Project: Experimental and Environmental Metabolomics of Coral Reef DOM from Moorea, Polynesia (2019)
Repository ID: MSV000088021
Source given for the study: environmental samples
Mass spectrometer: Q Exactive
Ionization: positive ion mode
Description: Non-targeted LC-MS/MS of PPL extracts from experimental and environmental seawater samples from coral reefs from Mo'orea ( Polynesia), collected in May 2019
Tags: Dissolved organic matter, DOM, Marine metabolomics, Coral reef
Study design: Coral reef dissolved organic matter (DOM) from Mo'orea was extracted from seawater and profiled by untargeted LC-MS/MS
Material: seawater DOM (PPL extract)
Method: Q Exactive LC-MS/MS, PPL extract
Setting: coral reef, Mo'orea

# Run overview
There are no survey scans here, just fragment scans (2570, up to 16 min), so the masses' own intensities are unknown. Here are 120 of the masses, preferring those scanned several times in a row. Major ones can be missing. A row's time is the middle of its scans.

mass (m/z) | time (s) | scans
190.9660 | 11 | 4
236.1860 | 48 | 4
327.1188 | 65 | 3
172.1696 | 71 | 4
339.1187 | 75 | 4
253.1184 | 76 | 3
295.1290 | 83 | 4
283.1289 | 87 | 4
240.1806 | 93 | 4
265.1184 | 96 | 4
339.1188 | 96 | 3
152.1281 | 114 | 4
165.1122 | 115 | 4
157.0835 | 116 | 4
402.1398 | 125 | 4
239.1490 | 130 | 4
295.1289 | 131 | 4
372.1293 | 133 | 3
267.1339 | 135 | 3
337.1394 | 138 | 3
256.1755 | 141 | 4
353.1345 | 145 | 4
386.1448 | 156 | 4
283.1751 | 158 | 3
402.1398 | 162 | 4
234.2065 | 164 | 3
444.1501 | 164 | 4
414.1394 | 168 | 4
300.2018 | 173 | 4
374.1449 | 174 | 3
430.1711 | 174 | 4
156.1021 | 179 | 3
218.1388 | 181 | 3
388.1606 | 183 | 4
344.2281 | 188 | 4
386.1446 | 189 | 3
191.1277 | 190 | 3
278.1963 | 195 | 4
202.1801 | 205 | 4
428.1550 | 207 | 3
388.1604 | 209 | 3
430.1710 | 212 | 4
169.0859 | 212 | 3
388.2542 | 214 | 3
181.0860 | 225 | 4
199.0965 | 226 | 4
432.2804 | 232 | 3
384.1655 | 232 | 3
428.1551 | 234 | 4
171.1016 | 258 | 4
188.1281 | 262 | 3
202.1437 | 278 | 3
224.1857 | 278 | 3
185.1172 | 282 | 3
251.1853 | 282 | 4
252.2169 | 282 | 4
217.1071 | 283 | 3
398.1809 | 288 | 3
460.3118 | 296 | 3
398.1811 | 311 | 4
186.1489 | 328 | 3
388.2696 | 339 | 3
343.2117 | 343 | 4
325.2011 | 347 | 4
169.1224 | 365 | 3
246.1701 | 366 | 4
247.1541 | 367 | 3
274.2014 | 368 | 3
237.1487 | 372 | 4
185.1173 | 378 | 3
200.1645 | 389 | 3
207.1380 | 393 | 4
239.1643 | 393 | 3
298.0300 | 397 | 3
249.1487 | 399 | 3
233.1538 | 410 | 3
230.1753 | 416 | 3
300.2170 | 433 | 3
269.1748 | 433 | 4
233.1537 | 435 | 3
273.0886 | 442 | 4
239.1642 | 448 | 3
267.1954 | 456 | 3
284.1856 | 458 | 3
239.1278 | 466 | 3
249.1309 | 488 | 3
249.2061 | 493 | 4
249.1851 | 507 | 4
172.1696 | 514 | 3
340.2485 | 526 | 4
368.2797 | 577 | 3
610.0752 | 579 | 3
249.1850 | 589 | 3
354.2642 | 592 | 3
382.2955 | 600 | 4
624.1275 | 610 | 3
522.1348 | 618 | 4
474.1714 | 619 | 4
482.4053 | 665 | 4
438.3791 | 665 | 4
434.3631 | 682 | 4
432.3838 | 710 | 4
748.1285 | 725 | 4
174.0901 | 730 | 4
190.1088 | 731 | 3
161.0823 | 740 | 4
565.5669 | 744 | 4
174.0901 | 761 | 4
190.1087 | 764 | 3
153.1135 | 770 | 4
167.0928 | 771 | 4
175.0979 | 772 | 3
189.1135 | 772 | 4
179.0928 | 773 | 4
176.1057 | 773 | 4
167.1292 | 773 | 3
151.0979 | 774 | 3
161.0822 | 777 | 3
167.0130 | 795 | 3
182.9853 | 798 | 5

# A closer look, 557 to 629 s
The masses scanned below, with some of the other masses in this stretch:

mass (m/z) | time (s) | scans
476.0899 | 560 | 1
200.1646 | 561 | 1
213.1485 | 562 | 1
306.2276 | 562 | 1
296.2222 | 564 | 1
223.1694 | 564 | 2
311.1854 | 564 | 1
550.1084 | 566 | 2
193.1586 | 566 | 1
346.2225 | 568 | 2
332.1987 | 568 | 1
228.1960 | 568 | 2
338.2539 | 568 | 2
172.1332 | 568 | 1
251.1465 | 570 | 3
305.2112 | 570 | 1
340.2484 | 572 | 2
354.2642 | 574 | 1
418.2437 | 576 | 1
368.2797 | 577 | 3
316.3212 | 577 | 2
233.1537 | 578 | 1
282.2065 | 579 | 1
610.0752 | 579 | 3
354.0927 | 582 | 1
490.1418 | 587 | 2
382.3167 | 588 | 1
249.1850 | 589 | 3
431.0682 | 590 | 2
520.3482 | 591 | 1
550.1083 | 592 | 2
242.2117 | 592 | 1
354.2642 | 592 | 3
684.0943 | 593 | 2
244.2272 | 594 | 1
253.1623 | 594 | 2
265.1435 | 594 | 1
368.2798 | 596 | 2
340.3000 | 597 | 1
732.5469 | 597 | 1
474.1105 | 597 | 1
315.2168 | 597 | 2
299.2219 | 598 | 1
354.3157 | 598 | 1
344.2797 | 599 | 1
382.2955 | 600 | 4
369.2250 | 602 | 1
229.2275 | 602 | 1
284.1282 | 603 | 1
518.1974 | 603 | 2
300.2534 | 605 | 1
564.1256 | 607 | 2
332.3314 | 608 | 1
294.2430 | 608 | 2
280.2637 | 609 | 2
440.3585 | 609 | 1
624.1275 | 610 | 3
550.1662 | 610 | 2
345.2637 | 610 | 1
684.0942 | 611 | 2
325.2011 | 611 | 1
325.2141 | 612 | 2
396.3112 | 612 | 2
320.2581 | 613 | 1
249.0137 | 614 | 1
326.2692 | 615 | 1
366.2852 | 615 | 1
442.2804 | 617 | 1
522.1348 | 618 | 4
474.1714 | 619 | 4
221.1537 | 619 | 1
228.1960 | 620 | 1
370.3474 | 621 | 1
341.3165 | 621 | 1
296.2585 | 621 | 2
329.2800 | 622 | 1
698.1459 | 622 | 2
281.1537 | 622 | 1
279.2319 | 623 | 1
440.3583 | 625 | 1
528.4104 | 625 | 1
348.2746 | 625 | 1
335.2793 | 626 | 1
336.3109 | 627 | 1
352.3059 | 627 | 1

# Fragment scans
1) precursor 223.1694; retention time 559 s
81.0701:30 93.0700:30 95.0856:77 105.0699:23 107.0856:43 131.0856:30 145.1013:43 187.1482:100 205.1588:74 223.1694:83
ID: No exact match. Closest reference: 5-hydroxyculmorin, CC1(C)C(O)CCC2(C)C3C(O)CC2(C)C(O)C31 ([M+H-H2O]+ 237.1849), shifted by -14.0157 (-CH2). (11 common, 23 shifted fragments) Ion formula C14H23O2+.
Assigned peaks:
  m/z 223.1694 C14H23O2+ (precursor)
  m/z 205.1588 C14H21O+ (H2O lost)
  m/z 187.1482 C14H19+ (2 H2O lost)
  m/z 145.1013 C11H13+
  m/z 107.0856 C8H11+
  m/z 105.0699 C8H9+
  m/z 95.0856 C7H11+
  m/z 93.0700 C7H9+
  m/z 81.0701 C6H9+

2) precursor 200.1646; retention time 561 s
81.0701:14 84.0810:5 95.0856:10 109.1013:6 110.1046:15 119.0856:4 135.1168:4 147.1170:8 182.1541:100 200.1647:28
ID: The ion is C11H22NO2+.
Assigned peaks:
  m/z 200.1647 C11H22NO2+ (precursor)
  m/z 182.1541 C11H20NO+ (H2O lost)
  m/z 147.1170 C11H15+ (2 H2O + NH3 lost)
  m/z 135.1168 C10H15+
  m/z 119.0856 C9H11+
  m/z 109.1013 C8H13+ (C3H9NO2 lost)
  m/z 95.0856 C7H11+
  m/z 84.0810 C5H10N+
  m/z 81.0701 C6H9+
Ranked candidates for C11H21NO2 [M+H]+:
  11-iminoundecanoic acid, N=CCCCCCCCCCC(=O)O (0.21)
  something else (0.79)

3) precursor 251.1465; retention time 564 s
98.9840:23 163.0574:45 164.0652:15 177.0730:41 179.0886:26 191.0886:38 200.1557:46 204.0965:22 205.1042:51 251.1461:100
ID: Best ion formula, uncertain: C15H23OS+.
Assigned peaks:
  m/z 251.1461 C15H23OS+ (precursor)
  m/z 205.1042 C13H17S+ (C2H6O lost)
  m/z 204.0965 C13H16S+•
  m/z 200.1557 C15H20+•
  m/z 191.0886 C12H15S+ (C3H8O lost)
  m/z 179.0886 C11H15S+ (C4H8O lost)
  m/z 177.0730 C11H13S+ (C4H10O lost)
  m/z 164.0652 C10H12S+•
  m/z 163.0574 C10H11S+ (C5H12O lost)

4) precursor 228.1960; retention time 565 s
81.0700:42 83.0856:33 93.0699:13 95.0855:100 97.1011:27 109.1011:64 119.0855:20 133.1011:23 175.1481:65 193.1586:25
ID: The ion is C13H26NO2+. Class: Fatty Acyls.
Assigned peaks:
  m/z 193.1586 C13H21O+ (H2O + NH3 lost)
  m/z 175.1481 C13H19+ (2 H2O + NH3 lost)
  m/z 133.1011 C10H13+
  m/z 119.0855 C9H11+
  m/z 109.1011 C8H13+
  m/z 97.1011 C7H13+
  m/z 95.0855 C7H11+
  m/z 93.0699 C7H9+
  m/z 83.0856 C6H11+
  m/z 81.0700 C6H9+

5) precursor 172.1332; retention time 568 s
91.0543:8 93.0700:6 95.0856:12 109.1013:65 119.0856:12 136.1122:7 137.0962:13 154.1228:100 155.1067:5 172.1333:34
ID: The ion is C9H18NO2+. May be an in-source fragment.
Assigned peaks:
  m/z 172.1333 C9H18NO2+ (precursor)
  m/z 155.1067 C9H15O2+ (NH3 lost)
  m/z 154.1228 C9H16NO+ (H2O lost)
  m/z 137.0962 C9H13O+ (H2O + NH3 lost)
  m/z 136.1122 C9H14N+ (2 H2O lost)
  m/z 119.0856 C9H11+ (2 H2O + NH3 lost)
  m/z 109.1013 C8H13+ (CH5NO2 lost)
  m/z 95.0856 C7H11+ (C2H7NO2 lost)
  m/z 93.0700 C7H9+
  m/z 91.0543 C7H7+

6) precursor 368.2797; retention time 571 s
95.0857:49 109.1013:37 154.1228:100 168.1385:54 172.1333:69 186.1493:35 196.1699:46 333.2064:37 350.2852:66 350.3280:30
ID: The ion is C21H38NO4+.
Assigned peaks:
  m/z 196.1699 C12H22NO+
  m/z 186.1493 C10H20NO2+
  m/z 172.1333 C9H18NO2+
  m/z 168.1385 C10H18NO+
  m/z 154.1228 C9H16NO+
  m/z 109.1013 C8H13+
  m/z 95.0857 C7H11+

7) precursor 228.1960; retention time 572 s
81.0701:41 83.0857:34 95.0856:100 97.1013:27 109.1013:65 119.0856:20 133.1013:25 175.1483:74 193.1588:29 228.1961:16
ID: The ion is C13H26NO2+. Class: Fatty Acyls.
Assigned peaks:
  m/z 228.1961 C13H26NO2+ (precursor)
  m/z 193.1588 C13H21O+ (H2O + NH3 lost)
  m/z 175.1483 C13H19+ (2 H2O + NH3 lost)
  m/z 133.1013 C10H13+
  m/z 119.0856 C9H11+
  m/z 109.1013 C8H13+
  m/z 97.1013 C7H13+
  m/z 95.0856 C7H11+
  m/z 83.0857 C6H11+
  m/z 81.0701 C6H9+

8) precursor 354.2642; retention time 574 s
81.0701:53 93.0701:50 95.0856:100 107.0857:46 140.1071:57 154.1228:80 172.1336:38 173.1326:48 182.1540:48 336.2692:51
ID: The ion is C20H36NO4+.
Assigned peaks:
  m/z 182.1540 C11H20NO+
  m/z 173.1326 C13H17+
  m/z 172.1336 C9H18NO2+
  m/z 154.1228 C9H16NO+
  m/z 107.0857 C8H11+
  m/z 95.0856 C7H11+
  m/z 93.0701 C7H9+
  m/z 81.0701 C6H9+

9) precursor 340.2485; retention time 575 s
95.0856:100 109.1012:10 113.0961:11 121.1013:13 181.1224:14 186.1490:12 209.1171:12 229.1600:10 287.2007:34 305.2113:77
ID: The ion is C19H34NO4+.
Assigned peaks:
  m/z 305.2113 C19H29O3+ (H2O + NH3 lost)
  m/z 287.2007 C19H27O2+ (2 H2O + NH3 lost)
  m/z 209.1171 C12H17O3+
  m/z 186.1490 C10H20NO2+
  m/z 181.1224 C11H17O2+
  m/z 113.0961 C7H13O+
  m/z 109.1012 C8H13+
  m/z 95.0856 C7H11+

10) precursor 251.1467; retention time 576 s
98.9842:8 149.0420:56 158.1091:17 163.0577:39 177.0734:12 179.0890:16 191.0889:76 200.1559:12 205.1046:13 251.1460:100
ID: The ion is C15H23OS+.
Assigned peaks:
  m/z 251.1460 C15H23OS+ (precursor)
  m/z 205.1046 C13H17S+ (C2H6O lost)
  m/z 200.1559 C15H20+•
  m/z 191.0889 C12H15S+ (C3H8O lost)
  m/z 179.0890 C11H15S+ (C4H8O lost)
  m/z 177.0734 C11H13S+ (C4H10O lost)
  m/z 163.0577 C10H11S+ (C5H12O lost)
  m/z 158.1091 C12H14+•
  m/z 149.0420 C9H9S+

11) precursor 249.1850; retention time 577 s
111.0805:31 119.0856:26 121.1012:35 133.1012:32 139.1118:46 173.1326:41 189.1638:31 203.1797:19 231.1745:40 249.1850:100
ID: The ion is C16H25O2+.
Assigned peaks:
  m/z 249.1850 C16H25O2+ (precursor)
  m/z 231.1745 C16H23O+ (H2O lost)
  m/z 203.1797 C15H23+ (CH2O2 lost)
  m/z 189.1638 C14H21+ (C2H4O2 lost)
  m/z 173.1326 C13H17+ (C3H8O2 lost)
  m/z 139.1118 C9H15O+
  m/z 133.1012 C10H13+
  m/z 119.0856 C9H11+
  m/z 111.0805 C7H11O+

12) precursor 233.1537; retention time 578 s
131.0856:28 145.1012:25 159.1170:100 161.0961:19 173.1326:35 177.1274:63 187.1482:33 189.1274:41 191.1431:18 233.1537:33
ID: The ion is C15H21O2+.
Assigned peaks:
  m/z 233.1537 C15H21O2+ (precursor)
  m/z 191.1431 C13H19O+ (C2H2O lost)
  m/z 189.1274 C13H17O+ (C2H4O lost)
  m/z 187.1482 C14H19+ (CH2O2 lost)
  m/z 177.1274 C12H17O+ (C3H4O lost)
  m/z 173.1326 C13H17+ (C2H4O2 lost)
  m/z 161.0961 C11H13O+ (C4H8O lost)
  m/z 159.1170 C12H15+ (C3H6O2 lost)
  m/z 145.1012 C11H13+ (C4H8O2 lost)
  m/z 131.0856 C10H11+

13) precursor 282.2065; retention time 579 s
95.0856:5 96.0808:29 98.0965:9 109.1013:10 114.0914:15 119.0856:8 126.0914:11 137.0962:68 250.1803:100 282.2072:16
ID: The ion is C16H28NO3+.
Assigned peaks:
  m/z 282.2072 C16H28NO3+ (precursor)
  m/z 250.1803 C15H24NO2+ (CH4O lost)
  m/z 137.0962 C9H13O+
  m/z 126.0914 C7H12NO+
  m/z 119.0856 C9H11+
  m/z 114.0914 C6H12NO+
  m/z 109.1013 C8H13+
  m/z 98.0965 C6H12N+
  m/z 96.0808 C6H10N+
  m/z 95.0856 C7H11+

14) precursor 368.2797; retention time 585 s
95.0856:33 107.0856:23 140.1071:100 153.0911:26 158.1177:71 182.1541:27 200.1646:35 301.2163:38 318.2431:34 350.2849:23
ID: The ion is C21H38NO4+.
Assigned peaks:
  m/z 318.2431 C20H32NO2+
  m/z 301.2163 C20H29O2+
  m/z 200.1646 C11H22NO2+
  m/z 182.1541 C11H20NO+
  m/z 158.1177 C8H16NO2+
  m/z 153.0911 C9H13O2+
  m/z 140.1071 C8H14NO+
  m/z 107.0856 C8H11+
  m/z 95.0856 C7H11+

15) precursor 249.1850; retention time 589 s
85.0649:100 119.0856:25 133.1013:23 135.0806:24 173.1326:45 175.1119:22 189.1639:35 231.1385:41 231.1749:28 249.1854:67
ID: The ion is C16H25O2+.
Assigned peaks:
  m/z 249.1854 C16H25O2+ (precursor)
  m/z 231.1749 C16H23O+ (H2O lost)
  m/z 189.1639 C14H21+ (C2H4O2 lost)
  m/z 175.1119 C12H15O+ (C4H10O lost)
  m/z 173.1326 C13H17+ (C3H8O2 lost)
  m/z 135.0806 C9H11O+
  m/z 133.1013 C10H13+
  m/z 119.0856 C9H11+
  m/z 85.0649 C5H9O+

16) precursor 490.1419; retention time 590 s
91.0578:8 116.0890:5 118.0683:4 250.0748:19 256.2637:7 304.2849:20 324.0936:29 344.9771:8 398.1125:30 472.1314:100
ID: Best formula C19H20FN9O4S as [M+H]+; not identified further.
Assigned peaks:
  m/z 472.1314 C19H19FN9O3S+ (H2O lost)
  m/z 398.1125 C16H13FN9O3+ (C3H8OS lost)
  m/z 324.0936 C13H15FN5O2S+
  m/z 118.0683 C5H12NS+
  m/z 91.0578 C4H11S+

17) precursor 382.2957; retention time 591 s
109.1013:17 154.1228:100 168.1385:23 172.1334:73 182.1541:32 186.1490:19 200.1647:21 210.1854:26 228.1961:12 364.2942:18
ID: The ion is C22H40NO4+.
Assigned peaks:
  m/z 228.1961 C13H26NO2+
  m/z 210.1854 C13H24NO+
  m/z 200.1647 C11H22NO2+
  m/z 186.1490 C10H20NO2+
  m/z 182.1541 C11H20NO+
  m/z 172.1334 C9H18NO2+
  m/z 168.1385 C10H18NO+
  m/z 154.1228 C9H16NO+
  m/z 109.1013 C8H13+

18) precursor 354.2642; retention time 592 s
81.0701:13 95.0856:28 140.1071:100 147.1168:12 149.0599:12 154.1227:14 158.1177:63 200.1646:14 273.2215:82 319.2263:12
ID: The ion is C20H36NO4+.
Assigned peaks:
  m/z 319.2263 C20H31O3+ (H2O + NH3 lost)
  m/z 273.2215 C19H29O+
  m/z 200.1646 C11H22NO2+
  m/z 158.1177 C8H16NO2+
  m/z 154.1227 C9H16NO+
  m/z 149.0599 C9H9O2+
  m/z 147.1168 C11H15+
  m/z 95.0856 C7H11+
  m/z 81.0701 C6H9+

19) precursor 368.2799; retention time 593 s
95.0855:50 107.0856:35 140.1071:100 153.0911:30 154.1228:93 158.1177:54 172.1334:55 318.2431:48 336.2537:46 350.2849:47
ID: The ion is C21H38NO4+.
Assigned peaks:
  m/z 336.2537 C20H34NO3+ (CH4O lost)
  m/z 318.2431 C20H32NO2+
  m/z 172.1334 C9H18NO2+
  m/z 158.1177 C8H16NO2+
  m/z 154.1228 C9H16NO+
  m/z 153.0911 C9H13O2+
  m/z 140.1071 C8H14NO+
  m/z 107.0856 C8H11+
  m/z 95.0855 C7H11+

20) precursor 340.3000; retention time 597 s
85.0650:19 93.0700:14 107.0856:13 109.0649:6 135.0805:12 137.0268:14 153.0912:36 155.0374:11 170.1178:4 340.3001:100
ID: By mass alone: 135.0805 C9H11O+, 109.0649 C7H9O+, 107.0856 C8H11+, 93.0700 C7H9+, 85.0650 C5H9O+.

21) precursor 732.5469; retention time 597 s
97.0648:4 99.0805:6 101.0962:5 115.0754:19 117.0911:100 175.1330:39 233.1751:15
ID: Likely PPG (12), CC(O)COC(C)COC(C)COC(C)COC(C)COC(C)COC(C)COC(C)COC(C)COC(C)COC(C)COC(C)CO (C36H74O13, [M+NH4]+). Class: Organooxygen compounds.
Assigned peaks:
  m/z 233.1751 C12H25O4+
  m/z 175.1330 C9H19O3+
  m/z 117.0911 C6H13O2+
  m/z 115.0754 C6H11O2+
  m/z 101.0962 C6H13O+
  m/z 99.0805 C6H11O+
  m/z 97.0648 C6H9O+
Ranked candidates for C36H74O13 [M+NH4]+:
  PPG (12), CC(O)COC(C)COC(C)COC(C)COC(C)COC(C)COC(C)COC(C)COC(C)COC(C)COC(C)COC(C)CO (0.89)
  something else (0.11)

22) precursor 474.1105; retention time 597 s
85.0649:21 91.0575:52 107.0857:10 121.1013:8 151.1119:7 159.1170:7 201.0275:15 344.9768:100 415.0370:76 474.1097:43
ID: Precursor loses C3H9N to 415.0370. By mass alone: 159.1170 C12H15+, 151.1119 C10H15O+, 107.0857 C8H11+, 85.0649 C5H9O+.

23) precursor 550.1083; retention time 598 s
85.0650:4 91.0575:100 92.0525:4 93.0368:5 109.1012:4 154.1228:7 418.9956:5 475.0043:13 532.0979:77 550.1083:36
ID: Ranked ion formulas (unconfirmed): C28H25NO7PS+, score 0.60; C17H28NO17S+, score 0.18. The first would be C28H24NO7PS as [M+H]+. Under C28H25NO7PS+: assigned product ions: 532.0979 C28H23NO6PS+, 109.1012 C8H13+, 93.0368 C3H9OS+, 91.0575 C4H11S+. Precursor loses H2O to 532.0979.

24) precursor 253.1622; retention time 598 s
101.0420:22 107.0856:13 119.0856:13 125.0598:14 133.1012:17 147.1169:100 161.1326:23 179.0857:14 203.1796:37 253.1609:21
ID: Best ion formula, uncertain: C15H25OS+.
Assigned peaks:
  m/z 253.1609 C15H25OS+ (precursor)
  m/z 203.1796 C15H23+ (H2OS lost)
  m/z 161.1326 C12H17+ (C3H8OS lost)
  m/z 147.1169 C11H15+
  m/z 133.1012 C10H13+
  m/z 119.0856 C9H11+
  m/z 107.0856 C8H11+
  m/z 101.0420 C5H9S+

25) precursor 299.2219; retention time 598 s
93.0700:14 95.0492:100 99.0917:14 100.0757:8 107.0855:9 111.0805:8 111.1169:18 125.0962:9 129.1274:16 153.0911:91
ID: Ion C17H31O4+, likely [M+H]+ of C17H30O4; structure open.
Assigned peaks:
  m/z 153.0911 C9H13O2+
  m/z 129.1274 C8H17O+
  m/z 125.0962 C8H13O+
  m/z 111.1169 C8H15+
  m/z 111.0805 C7H11O+
  m/z 107.0855 C8H11+
  m/z 95.0492 C6H7O+
  m/z 93.0700 C7H9+

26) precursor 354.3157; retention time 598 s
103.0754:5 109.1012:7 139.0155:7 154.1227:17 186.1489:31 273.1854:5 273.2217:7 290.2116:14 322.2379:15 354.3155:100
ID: By mass alone: 154.1227 C9H16NO+, 109.1012 C8H13+, 103.0754 C5H11O2+.

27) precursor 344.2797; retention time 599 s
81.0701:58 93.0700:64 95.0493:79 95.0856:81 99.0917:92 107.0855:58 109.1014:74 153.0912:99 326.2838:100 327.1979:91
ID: Best ion formula, uncertain: C19H38NO4+. This ion alone may not settle the call.
Assigned peaks:
  m/z 153.0912 C9H13O2+
  m/z 109.1014 C8H13+
  m/z 107.0855 C8H11+
  m/z 95.0856 C7H11+
  m/z 95.0493 C6H7O+
  m/z 93.0700 C7H9+
  m/z 81.0701 C6H9+

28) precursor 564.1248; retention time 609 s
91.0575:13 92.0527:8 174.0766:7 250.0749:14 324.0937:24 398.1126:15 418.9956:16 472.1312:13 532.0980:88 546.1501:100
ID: Precursor loses CH4O to 532.0980. By mass alone: 174.0766 C7H12NO4+.

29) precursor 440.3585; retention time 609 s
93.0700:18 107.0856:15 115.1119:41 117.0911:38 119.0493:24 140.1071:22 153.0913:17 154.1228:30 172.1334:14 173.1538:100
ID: The ion is C22H50NO7+. Class: Organooxygen compounds.
Assigned peaks:
  m/z 173.1538 C10H21O2+
  m/z 172.1334 C9H18NO2+
  m/z 154.1228 C9H16NO+
  m/z 153.0913 C9H13O2+
  m/z 119.0493 C8H7O+
  m/z 117.0911 C6H13O2+
  m/z 115.1119 C7H15O+
  m/z 107.0856 C8H11+
  m/z 93.0700 C7H9+

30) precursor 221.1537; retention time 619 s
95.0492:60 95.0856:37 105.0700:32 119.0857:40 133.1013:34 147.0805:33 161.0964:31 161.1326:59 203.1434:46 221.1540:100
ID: The ion is C14H21O2+.
Assigned peaks:
  m/z 221.1540 C14H21O2+ (precursor)
  m/z 203.1434 C14H19O+ (H2O lost)
  m/z 161.1326 C12H17+ (C2H4O2 lost)
  m/z 161.0964 C11H13O+ (C3H8O lost)
  m/z 147.0805 C10H11O+ (C4H10O lost)
  m/z 133.1013 C10H13+ (C4H8O2 lost)
  m/z 119.0857 C9H11+
  m/z 105.0700 C8H9+
  m/z 95.0856 C7H11+
  m/z 95.0492 C6H7O+

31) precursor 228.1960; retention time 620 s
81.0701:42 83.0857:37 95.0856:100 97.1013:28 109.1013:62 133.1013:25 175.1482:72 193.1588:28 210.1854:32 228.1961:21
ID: The ion is C13H26NO2+. Class: Fatty Acyls.
Assigned peaks:
  m/z 228.1961 C13H26NO2+ (precursor)
  m/z 210.1854 C13H24NO+ (H2O lost)
  m/z 193.1588 C13H21O+ (H2O + NH3 lost)
  m/z 175.1482 C13H19+ (2 H2O + NH3 lost)
  m/z 133.1013 C10H13+
  m/z 109.1013 C8H13+
  m/z 97.1013 C7H13+
  m/z 95.0856 C7H11+
  m/z 83.0857 C6H11+
  m/z 81.0701 C6H9+

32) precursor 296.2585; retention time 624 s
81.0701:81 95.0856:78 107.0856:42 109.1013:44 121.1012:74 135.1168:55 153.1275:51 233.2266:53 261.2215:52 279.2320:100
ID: The ion is C18H34NO2+.
Assigned peaks:
  m/z 279.2320 C18H31O2+ (NH3 lost)
  m/z 261.2215 C18H29O+ (H2O + NH3 lost)
  m/z 233.2266 C17H29+ (CH5NO2 lost)
  m/z 153.1275 C10H17O+
  m/z 135.1168 C10H15+
  m/z 109.1013 C8H13+
  m/z 107.0856 C8H11+
  m/z 95.0856 C7H11+
  m/z 81.0701 C6H9+

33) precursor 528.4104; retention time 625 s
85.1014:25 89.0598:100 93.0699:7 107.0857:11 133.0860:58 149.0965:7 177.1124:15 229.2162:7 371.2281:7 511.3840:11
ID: Ion C26H58NO9+, likely [M+NH4]+ of C26H54O9; structure open. Class: Organooxygen compounds.
Assigned peaks:
  m/z 511.3840 C26H55O9+ (NH3 lost)
  m/z 371.2281 C16H35O9+
  m/z 229.2162 C14H29O2+
  m/z 177.1124 C8H17O4+
  m/z 149.0965 C10H13O+
  m/z 133.0860 C6H13O3+
  m/z 107.0857 C8H11+
  m/z 93.0699 C7H9+
  m/z 89.0598 C4H9O2+
  m/z 85.1014 C6H13+
Ranked candidates for C26H54O9 [M+NH4]+:
  CCCCCCCCCCOCCOCCOCCOCCOCCOCCOCCOCCO (0.46)
  CC(C)CCCCCCCOCCOCCOCCOCCOCCOCCOCCOCCO (0.05)
  something else (0.49)

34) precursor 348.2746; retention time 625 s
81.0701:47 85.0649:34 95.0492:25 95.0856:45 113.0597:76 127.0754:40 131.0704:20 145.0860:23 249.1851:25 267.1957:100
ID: Ion C18H38NO5+, likely [M+NH4]+ of C18H34O5; structure open.
Assigned peaks:
  m/z 267.1957 C16H27O3+
  m/z 249.1851 C16H25O2+
  m/z 145.0860 C7H13O3+
  m/z 131.0704 C6H11O3+
  m/z 127.0754 C7H11O2+
  m/z 113.0597 C6H9O2+
  m/z 95.0856 C7H11+
  m/z 95.0492 C6H7O+
  m/z 85.0649 C5H9O+
  m/z 81.0701 C6H9+

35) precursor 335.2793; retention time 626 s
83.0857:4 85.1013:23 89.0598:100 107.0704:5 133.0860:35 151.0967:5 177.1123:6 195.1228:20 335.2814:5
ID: Ion C18H39O5+, likely [M+H]+ of C18H38O5; structure open. Class: Organooxygen compounds.
Assigned peaks:
  m/z 335.2814 C18H39O5+ (precursor)
  m/z 195.1228 C8H19O5+
  m/z 151.0967 C6H15O4+
  m/z 107.0704 C4H11O3+
  m/z 85.1013 C6H13+

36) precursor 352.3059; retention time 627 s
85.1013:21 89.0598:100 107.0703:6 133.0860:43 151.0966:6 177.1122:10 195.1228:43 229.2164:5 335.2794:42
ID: Comes out with scan 35, and together they fit one molecule, C18H38O5, as [M+H]+ there and [M+NH4]+ here. The ion is then C18H42NO5+.
Assigned peaks:
  m/z 335.2794 C18H39O5+ (NH3 lost)
  m/z 195.1228 C8H19O5+
  m/z 151.0966 C6H15O4+
  m/z 107.0703 C4H11O3+
  m/z 85.1013 C6H13+
Ranked candidates for C18H38O5 [M+NH4]+:
  2-[2-[2-(2-decoxyethoxy)ethoxy]ethoxy]ethanol, CCCCCCCCCCOCCOCCOCCOCCO (0.37)
  2-[2-[2-[2-(8-methylnonoxy)ethoxy]ethoxy]ethoxy]ethanol, CC(C)CCCCCCCOCCOCCOCCOCCO (0.05)
  something else (0.58)

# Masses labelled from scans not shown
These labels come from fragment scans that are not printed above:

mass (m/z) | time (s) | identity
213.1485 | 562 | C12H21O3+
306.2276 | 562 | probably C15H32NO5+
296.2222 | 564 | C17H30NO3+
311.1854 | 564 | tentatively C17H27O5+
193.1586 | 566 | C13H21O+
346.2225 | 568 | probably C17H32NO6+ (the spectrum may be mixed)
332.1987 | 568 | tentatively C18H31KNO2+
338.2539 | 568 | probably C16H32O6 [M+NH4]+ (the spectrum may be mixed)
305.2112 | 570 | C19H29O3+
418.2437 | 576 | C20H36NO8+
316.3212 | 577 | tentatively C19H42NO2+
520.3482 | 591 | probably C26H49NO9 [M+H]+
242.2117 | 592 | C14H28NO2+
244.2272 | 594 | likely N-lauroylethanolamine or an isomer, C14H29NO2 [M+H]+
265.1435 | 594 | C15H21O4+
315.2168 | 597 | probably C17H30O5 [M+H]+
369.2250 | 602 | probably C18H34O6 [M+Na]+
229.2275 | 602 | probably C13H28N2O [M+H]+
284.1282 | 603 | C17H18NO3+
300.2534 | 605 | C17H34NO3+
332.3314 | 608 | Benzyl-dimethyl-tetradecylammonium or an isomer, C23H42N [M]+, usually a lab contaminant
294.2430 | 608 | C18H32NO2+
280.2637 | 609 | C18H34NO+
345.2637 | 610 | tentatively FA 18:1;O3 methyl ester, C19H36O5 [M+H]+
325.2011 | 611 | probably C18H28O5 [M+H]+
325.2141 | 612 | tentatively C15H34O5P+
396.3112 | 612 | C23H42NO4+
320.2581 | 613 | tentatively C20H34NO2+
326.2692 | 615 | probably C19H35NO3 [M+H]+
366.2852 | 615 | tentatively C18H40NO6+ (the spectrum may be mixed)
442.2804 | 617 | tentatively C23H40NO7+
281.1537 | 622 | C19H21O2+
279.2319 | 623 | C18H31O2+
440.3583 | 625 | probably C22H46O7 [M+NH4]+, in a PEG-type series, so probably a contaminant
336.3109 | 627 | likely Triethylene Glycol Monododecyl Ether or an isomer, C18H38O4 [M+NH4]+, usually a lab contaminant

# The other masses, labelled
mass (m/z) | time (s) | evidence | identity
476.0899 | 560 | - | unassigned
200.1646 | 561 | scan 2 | C11H22NO2+
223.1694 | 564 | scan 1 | C14H23O2+
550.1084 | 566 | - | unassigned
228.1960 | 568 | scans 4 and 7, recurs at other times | C13H26NO2+ (perhaps background, or a peak's tail)
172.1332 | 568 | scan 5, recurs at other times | C9H18NO2+ (perhaps background, or a peak's tail)
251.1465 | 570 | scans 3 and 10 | tentatively C15H23OS+
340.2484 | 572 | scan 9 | C19H34NO4+
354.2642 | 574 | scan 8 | C20H36NO4+
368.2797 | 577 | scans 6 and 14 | C21H38NO4+
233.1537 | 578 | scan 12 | C15H21O2+
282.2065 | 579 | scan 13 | C16H28NO3+
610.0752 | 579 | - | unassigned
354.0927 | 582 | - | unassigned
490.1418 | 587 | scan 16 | probably C19H20FN9O4S [M+H]+
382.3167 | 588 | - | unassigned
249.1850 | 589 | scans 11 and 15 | C16H25O2+
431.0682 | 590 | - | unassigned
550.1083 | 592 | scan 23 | unassigned
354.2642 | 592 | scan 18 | C20H36NO4+
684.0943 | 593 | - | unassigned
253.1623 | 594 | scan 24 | tentatively C15H25OS+
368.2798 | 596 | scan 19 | C21H38NO4+
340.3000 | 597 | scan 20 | unassigned
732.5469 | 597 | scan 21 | likely PPG (12), C36H74O13 [M+NH4]+, usually a lab contaminant
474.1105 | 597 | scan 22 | unassigned
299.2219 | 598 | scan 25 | probably C17H30O4 [M+H]+
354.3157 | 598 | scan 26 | unassigned
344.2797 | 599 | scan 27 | tentatively C19H38NO4+
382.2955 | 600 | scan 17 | C22H40NO4+
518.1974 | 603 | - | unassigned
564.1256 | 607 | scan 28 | unassigned
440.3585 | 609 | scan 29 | C22H50NO7+, in a PEG-type series, so probably a contaminant
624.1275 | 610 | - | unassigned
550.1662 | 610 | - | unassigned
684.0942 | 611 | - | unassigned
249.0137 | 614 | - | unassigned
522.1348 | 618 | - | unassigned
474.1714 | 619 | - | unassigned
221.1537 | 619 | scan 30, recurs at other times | C14H21O2+ (perhaps background, or a peak's tail)
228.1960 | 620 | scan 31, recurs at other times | C13H26NO2+ (perhaps background, or a peak's tail)
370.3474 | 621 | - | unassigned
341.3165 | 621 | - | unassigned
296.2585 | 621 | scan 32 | C18H34NO2+
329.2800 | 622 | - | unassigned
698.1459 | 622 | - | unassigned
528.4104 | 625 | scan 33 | probably C26H54O9 [M+NH4]+, in a PEG-type series, so probably a contaminant
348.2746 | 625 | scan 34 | probably C18H34O5 [M+NH4]+
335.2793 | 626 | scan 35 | probably C18H38O5 [M+H]+
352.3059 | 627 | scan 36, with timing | probably [M+NH4]+ of the molecule that gives 335.2793 (C18H38O5)

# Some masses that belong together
- At 626 s, 2 masses probably come from one molecule, C18H38O5: 335.2793 [M+H]+ and 352.3059 [M+NH4]+.